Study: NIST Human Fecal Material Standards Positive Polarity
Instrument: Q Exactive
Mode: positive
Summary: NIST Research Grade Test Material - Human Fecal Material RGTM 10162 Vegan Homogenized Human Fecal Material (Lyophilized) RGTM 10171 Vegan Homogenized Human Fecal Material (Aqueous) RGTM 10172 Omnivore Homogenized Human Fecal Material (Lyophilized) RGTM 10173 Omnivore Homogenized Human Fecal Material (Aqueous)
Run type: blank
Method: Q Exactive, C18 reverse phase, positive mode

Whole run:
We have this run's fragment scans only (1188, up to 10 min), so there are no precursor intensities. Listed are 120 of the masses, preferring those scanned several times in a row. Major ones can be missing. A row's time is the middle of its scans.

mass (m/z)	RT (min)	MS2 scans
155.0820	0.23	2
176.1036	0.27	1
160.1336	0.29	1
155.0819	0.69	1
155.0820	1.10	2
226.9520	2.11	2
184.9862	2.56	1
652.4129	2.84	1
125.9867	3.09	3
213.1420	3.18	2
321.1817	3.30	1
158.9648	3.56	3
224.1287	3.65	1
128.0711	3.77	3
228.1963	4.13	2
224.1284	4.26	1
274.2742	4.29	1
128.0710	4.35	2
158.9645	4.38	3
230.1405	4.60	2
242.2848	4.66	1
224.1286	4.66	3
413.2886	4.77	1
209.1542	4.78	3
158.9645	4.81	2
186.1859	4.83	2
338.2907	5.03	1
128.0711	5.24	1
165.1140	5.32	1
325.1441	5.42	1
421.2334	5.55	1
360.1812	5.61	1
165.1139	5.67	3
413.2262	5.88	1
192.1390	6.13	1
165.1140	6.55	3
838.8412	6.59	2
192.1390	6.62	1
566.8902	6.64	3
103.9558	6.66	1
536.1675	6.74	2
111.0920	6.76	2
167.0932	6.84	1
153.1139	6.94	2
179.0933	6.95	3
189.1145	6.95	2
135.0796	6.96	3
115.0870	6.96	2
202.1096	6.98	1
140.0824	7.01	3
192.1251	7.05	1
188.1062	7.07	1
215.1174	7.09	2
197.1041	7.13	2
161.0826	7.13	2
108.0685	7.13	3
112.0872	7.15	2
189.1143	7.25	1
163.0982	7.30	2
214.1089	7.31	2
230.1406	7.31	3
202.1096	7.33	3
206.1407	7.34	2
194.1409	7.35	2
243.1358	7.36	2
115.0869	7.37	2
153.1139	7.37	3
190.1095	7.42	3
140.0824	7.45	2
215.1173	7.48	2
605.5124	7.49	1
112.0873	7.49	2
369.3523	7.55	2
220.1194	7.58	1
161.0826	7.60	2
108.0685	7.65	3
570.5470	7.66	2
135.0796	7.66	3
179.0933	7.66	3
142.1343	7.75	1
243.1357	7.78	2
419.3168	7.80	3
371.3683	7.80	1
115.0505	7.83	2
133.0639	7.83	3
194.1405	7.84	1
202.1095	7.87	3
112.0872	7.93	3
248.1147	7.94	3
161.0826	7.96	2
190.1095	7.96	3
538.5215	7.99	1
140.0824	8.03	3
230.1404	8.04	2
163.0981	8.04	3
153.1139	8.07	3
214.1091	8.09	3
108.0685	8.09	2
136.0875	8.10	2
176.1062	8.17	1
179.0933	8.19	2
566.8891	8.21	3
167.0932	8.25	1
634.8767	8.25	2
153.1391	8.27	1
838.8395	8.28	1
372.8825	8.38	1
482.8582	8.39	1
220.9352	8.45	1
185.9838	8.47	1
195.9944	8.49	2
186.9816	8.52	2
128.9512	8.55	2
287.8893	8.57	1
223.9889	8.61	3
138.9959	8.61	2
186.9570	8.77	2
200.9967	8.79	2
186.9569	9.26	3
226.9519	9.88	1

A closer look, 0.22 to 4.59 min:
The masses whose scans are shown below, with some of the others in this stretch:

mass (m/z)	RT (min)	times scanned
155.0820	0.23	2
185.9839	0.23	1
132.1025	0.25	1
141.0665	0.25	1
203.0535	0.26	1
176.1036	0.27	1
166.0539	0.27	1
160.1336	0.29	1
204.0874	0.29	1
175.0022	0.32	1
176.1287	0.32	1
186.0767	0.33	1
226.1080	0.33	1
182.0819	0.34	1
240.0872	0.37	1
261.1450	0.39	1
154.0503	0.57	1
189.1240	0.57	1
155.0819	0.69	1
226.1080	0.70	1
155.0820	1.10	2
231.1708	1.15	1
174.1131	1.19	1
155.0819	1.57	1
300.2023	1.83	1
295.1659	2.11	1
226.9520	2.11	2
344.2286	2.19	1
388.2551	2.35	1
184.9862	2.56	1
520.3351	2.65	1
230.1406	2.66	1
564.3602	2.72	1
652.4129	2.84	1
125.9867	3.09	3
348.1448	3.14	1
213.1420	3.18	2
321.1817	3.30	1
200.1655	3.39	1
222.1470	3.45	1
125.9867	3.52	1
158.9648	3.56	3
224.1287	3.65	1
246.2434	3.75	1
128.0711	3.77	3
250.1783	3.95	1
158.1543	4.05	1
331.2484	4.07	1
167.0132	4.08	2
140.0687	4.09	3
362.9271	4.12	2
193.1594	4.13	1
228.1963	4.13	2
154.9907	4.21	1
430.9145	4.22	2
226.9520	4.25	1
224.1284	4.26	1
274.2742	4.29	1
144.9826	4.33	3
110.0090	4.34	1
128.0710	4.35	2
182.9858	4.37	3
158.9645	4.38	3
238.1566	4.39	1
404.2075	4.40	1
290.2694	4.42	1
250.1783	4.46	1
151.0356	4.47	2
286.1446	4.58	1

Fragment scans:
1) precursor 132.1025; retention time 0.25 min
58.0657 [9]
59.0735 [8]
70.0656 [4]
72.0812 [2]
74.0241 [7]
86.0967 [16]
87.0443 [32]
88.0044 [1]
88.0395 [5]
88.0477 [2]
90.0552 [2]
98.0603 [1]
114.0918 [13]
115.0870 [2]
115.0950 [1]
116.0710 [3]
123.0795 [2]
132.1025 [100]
C6H14NO2+; most likely C6H13NO2 as [M+H]+. No structure assigned. A better scan would help confirm this. Estimated probability 0.93.
Candidates for C6H13NO2 [M+H]+, with the chance of each: Leucine, CC(C)CC(N)C(=O)O (0.15) | 2-(ethylamino)-2-methylpropanoic acid, CCNC(C)(C)C(=O)O (0.06) | something else (0.79)
Annotated peaks: m/z 58.0657 C3H8N+ (loss of C3H6O2) | m/z 70.0656 C4H8N+ (loss of C2H6O2) | m/z 72.0812 C4H10N+ (loss of C2H4O2) | m/z 74.0241 C2H4NO2+ (loss of C4H10) | m/z 86.0967 C5H12N+ (loss of CH2O2) | m/z 87.0443 C4H7O2+ (loss of C2H7N) | m/z 88.0395 C3H6NO2+ (loss of C3H8) | m/z 90.0552 C3H8NO2+ (loss of C3H6) | m/z 114.0918 C6H12NO+ (loss of H2O) | m/z 116.0710 C5H10NO2+ (loss of CH4) | m/z 132.1025 C6H14NO2+ precursor

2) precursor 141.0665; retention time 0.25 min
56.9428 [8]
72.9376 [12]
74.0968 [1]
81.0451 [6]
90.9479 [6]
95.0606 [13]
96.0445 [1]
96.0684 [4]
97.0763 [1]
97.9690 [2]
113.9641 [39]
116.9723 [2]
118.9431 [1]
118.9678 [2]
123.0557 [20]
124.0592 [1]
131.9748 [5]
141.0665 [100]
Tentative composition C6H9N2O2+.

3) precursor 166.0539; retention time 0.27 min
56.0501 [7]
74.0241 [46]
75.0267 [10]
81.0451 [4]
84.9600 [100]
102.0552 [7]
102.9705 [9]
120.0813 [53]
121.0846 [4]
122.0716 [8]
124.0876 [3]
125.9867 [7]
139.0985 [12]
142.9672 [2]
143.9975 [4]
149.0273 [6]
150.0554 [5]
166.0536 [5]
Composition C5H12NO3S+; not identified further. Much of the strong signal is not assigned to this ion.

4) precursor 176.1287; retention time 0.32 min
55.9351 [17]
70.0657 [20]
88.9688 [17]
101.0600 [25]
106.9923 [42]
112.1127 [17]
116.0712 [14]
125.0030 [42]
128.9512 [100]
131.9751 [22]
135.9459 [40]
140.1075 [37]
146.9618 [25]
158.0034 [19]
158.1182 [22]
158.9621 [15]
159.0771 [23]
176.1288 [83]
C8H18NO3+; most likely C8H17NO3 as [M+H]+. No structure assigned. Much of the strong signal is not assigned to this ion.

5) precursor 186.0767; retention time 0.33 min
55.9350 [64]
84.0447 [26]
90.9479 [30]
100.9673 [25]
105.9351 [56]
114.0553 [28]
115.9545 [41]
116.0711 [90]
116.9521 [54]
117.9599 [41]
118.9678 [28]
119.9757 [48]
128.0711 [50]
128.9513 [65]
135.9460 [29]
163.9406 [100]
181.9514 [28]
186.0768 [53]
Tentative composition C8H12NO4+. Much of the strong signal is not assigned to this ion.

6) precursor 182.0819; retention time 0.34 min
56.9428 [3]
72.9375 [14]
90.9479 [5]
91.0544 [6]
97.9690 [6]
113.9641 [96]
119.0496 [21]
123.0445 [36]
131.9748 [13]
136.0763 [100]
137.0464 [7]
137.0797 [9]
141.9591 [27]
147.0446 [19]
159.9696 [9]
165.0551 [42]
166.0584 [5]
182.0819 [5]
Likely Tyrosine, NC(Cc1ccc(O)cc1)C(=O)O (C9H11NO3, [M+H]+). Estimated probability 0.78.
Candidates for C9H11NO3 [M+H]+, with the chance of each: Tyrosine, NC(Cc1ccc(O)cc1)C(=O)O (0.78) | something else (0.22)
Annotated peaks: m/z 91.0544 C7H7+ benzyl/tropylium | m/z 119.0496 C8H7O+ (loss of CH5NO2) | m/z 123.0445 C7H7O2+ (loss of C2H5NO) | m/z 136.0763 C8H10NO+ tyrosine immonium | m/z 147.0446 C9H7O2+ (loss of H2O + NH3) | m/z 165.0551 C9H9O3+ (loss of NH3) | m/z 182.0819 C9H12NO3+ precursor

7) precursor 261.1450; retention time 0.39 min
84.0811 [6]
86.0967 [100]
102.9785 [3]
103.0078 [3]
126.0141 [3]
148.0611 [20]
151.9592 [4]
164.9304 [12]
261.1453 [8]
[M+H]+ of C11H20N2O5; probably Leu-Glu, CC(C)CC(N)C(=O)NC(CCC(=O)O)C(=O)O or a near isomer. Estimated probability 0.85. Class: Carboxylic acids and derivatives.
Annotated peaks: m/z 84.0811 C5H10N+ | m/z 86.0967 C5H12N+ | m/z 148.0611 C5H10NO4+ | m/z 261.1453 C11H21N2O5+ precursor

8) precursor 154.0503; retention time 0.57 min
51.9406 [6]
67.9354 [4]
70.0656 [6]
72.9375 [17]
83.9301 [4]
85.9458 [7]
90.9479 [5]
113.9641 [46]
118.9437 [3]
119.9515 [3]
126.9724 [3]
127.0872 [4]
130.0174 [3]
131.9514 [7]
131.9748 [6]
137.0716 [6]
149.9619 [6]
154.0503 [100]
No confident formula. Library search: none.

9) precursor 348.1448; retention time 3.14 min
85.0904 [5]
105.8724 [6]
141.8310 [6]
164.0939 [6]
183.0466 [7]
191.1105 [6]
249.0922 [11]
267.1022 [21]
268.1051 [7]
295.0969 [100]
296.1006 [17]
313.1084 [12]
C18H22NO6+; most likely C18H18O6 as [M+NH4]+. No structure assigned. A better scan would help confirm this. Estimated probability 0.90.
Annotated peaks: m/z 249.0922 C17H13O2+ | m/z 267.1022 C17H15O3+ | m/z 295.0969 C18H15O4+ (loss of 2 H2O + NH3) | m/z 313.1084 C18H17O5+ (loss of H2O + NH3)

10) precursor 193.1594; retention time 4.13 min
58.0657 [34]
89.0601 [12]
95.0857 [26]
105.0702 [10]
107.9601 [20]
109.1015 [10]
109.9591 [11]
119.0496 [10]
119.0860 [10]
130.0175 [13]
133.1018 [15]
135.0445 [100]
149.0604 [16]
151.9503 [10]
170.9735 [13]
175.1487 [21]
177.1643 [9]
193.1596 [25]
Composition C13H21O+; not identified further. A better scan would help confirm this. Much of the strong signal is not assigned to this ion.

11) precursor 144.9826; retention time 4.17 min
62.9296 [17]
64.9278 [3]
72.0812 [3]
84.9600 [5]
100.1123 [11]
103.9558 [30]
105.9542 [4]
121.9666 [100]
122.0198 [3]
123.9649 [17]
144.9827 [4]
Reads as inorganic or metal-containing ion. Estimated probability 0.80.

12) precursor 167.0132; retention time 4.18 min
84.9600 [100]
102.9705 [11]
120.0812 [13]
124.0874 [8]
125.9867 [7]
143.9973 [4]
Reads as calcium adduct ion (CaC5H7N2O2+). Estimated probability 0.86.

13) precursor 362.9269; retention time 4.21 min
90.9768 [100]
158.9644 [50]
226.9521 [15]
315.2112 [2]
Reads as salt cluster ion. Estimated probability 0.94.

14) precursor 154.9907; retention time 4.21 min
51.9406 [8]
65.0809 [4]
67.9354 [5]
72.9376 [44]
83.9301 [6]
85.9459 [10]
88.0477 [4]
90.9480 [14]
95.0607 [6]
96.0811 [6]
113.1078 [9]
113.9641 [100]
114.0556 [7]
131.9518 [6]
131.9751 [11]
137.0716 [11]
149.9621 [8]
Reads as inorganic or metal-containing ion. Estimated probability 0.80.

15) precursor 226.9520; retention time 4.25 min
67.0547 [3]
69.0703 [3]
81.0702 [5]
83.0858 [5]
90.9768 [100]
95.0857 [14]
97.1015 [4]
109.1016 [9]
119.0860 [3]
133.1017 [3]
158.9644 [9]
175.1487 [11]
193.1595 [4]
Reads as salt cluster ion. Estimated probability 0.97.

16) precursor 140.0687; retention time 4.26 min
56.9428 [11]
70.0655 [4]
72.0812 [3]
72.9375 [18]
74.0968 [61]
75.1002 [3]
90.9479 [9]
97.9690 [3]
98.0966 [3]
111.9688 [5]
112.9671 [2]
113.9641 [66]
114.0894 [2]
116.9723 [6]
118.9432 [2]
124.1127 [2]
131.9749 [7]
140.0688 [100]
Reads as inorganic or metal-containing ion. A better scan would help confirm this. Estimated probability 0.78.

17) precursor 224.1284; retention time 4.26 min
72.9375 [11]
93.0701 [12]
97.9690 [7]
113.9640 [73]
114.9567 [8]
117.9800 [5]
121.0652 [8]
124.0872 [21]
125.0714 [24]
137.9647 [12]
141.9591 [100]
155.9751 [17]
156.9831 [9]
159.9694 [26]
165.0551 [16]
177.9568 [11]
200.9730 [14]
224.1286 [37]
Tentative composition C12H18NO3+. This spectrum alone may not be enough to confirm it. Much of the strong signal is not assigned to this ion.

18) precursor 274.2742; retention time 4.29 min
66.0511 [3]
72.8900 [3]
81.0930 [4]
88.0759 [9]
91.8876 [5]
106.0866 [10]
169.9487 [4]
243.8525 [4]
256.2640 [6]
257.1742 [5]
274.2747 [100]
Tentatively Lauryldiethanolamine, CCCCCCCCCCCCN(CCO)CCO or a related isomer (C16H35NO2, [M+H]+).

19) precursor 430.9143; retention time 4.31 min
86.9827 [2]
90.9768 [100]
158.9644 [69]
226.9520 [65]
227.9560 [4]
Reads as salt cluster ion. Estimated probability 0.80.

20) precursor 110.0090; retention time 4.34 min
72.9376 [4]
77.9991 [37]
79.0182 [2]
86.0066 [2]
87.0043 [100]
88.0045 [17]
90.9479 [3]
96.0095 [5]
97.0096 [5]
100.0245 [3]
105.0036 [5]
Reads as magnesium adduct ion (MgC3H4NO2+). Estimated probability 0.94.

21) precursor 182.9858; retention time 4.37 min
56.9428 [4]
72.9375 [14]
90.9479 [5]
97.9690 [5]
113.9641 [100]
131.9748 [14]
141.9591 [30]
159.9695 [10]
Reads as inorganic or metal-containing ion. Estimated probability 0.80.

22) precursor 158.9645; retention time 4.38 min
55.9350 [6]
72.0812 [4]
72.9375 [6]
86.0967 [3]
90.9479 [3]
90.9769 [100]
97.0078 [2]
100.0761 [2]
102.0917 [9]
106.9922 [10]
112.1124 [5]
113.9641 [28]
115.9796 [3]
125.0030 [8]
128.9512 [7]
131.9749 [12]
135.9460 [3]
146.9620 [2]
Reads as salt cluster ion. A better scan would help confirm this. Estimated probability 0.78.

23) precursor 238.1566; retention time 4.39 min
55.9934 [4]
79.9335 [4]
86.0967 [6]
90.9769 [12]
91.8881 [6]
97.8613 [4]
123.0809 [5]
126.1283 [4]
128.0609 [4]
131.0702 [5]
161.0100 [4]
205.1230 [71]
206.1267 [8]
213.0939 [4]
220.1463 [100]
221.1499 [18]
Neutral losses: H2O to 220.1463. Formula candidates: C10H25NO3P+ 0.52; C12H20N3O2+ 0.45. Top candidate: [M+H]+ of C10H24NO3P. Assuming C10H25NO3P+: assigned product ions: 126.1283 C8H16N+, 86.0967 C5H12N+. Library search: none.

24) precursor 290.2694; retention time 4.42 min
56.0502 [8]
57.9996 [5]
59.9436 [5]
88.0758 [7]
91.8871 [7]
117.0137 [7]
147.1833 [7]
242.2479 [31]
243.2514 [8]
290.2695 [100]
Tentative composition C16H36NO3+. Estimated probability 0.85.
Annotated peaks: m/z 56.0502 C3H6N+ | m/z 88.0758 C4H10NO+ | m/z 242.2479 C15H32NO+ (loss of CH4O2) | m/z 290.2695 C16H36NO3+ precursor

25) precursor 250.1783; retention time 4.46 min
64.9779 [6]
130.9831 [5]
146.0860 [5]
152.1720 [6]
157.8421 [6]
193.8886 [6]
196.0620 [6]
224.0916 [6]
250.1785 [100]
Tentative composition C13H25NNaO2+. This ion alone may not settle the call.

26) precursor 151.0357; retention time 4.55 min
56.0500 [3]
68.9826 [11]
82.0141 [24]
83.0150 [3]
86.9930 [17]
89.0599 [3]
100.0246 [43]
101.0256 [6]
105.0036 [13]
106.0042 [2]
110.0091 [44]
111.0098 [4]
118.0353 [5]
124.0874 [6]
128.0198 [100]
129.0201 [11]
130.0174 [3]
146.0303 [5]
Reads as magnesium adduct ion (MgC5H7N2O2+). Estimated probability 0.79.

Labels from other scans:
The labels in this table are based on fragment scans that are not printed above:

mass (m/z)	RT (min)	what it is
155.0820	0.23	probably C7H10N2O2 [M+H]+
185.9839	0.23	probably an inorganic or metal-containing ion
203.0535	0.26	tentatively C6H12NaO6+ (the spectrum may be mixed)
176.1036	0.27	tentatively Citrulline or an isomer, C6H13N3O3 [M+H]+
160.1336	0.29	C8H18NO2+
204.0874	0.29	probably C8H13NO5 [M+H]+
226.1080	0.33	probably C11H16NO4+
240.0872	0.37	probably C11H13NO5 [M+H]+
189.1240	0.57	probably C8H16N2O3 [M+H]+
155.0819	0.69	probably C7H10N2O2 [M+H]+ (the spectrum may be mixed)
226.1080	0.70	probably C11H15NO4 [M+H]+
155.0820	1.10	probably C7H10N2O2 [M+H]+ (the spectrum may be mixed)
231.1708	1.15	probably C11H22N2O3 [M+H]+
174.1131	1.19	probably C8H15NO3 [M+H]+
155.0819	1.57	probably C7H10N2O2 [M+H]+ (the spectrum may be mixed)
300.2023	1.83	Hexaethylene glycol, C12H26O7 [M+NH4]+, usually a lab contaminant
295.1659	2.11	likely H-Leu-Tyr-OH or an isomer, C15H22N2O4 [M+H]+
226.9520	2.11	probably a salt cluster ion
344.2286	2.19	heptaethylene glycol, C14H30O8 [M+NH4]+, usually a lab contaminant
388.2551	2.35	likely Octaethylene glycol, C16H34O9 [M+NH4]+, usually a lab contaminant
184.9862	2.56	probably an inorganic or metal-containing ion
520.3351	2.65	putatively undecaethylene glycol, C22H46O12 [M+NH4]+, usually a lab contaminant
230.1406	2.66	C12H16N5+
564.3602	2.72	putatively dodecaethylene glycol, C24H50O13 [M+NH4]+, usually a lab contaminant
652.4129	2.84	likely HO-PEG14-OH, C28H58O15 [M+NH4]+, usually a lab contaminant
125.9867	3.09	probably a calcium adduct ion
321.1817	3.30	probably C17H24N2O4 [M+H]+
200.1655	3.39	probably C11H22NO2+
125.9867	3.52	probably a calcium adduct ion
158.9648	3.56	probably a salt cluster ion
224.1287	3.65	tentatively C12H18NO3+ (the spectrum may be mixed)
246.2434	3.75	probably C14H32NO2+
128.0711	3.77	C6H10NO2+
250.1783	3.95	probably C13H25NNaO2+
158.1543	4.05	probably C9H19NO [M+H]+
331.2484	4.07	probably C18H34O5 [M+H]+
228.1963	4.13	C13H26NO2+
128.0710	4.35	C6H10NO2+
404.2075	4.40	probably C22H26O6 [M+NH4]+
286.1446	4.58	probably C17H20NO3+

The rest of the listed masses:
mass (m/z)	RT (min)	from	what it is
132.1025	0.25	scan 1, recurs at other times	probably C6H13NO2 [M+H]+ (perhaps background, or a peak's tail)
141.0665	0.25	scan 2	tentatively C6H9N2O2+
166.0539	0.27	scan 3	probably C5H12NO3S+ (the spectrum may be mixed)
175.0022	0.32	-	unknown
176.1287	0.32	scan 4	probably C8H17NO3 [M+H]+ (the spectrum may be mixed)
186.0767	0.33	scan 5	tentatively C8H12NO4+ (the spectrum may be mixed)
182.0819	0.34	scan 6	likely Tyrosine, C9H11NO3 [M+H]+
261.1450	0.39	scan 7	likely Leu-Glu or an isomer, C11H20N2O5 [M+H]+
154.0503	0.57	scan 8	unknown
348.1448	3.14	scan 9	probably C18H18O6 [M+NH4]+
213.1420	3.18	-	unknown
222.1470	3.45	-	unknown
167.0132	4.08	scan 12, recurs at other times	probably a calcium adduct ion (perhaps background, or a peak's tail)
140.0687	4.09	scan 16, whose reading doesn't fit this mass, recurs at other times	unknown (perhaps background, or a peak's tail)
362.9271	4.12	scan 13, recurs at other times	probably a salt cluster ion (perhaps background, or a peak's tail)
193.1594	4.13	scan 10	probably C13H21O+ (the spectrum may be mixed)
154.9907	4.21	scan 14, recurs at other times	probably an inorganic or metal-containing ion (perhaps background, or a peak's tail)
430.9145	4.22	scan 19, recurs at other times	probably a salt cluster ion (perhaps background, or a peak's tail)
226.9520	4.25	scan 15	probably a salt cluster ion
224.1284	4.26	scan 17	tentatively C12H18NO3+ (the spectrum may be mixed)
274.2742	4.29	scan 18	tentatively Lauryldiethanolamine or an isomer, C16H35NO2 [M+H]+, usually a lab contaminant
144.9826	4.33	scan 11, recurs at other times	probably an inorganic or metal-containing ion (perhaps background, or a peak's tail)
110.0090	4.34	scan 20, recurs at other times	probably a magnesium adduct ion (perhaps background, or a peak's tail)
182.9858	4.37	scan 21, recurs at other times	probably an inorganic or metal-containing ion (perhaps background, or a peak's tail)
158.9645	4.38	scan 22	probably a salt cluster ion
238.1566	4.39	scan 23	unknown
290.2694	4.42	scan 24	tentatively C16H36NO3+
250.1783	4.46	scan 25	tentatively C13H25NNaO2+
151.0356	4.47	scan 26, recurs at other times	probably a magnesium adduct ion (perhaps background, or a peak's tail)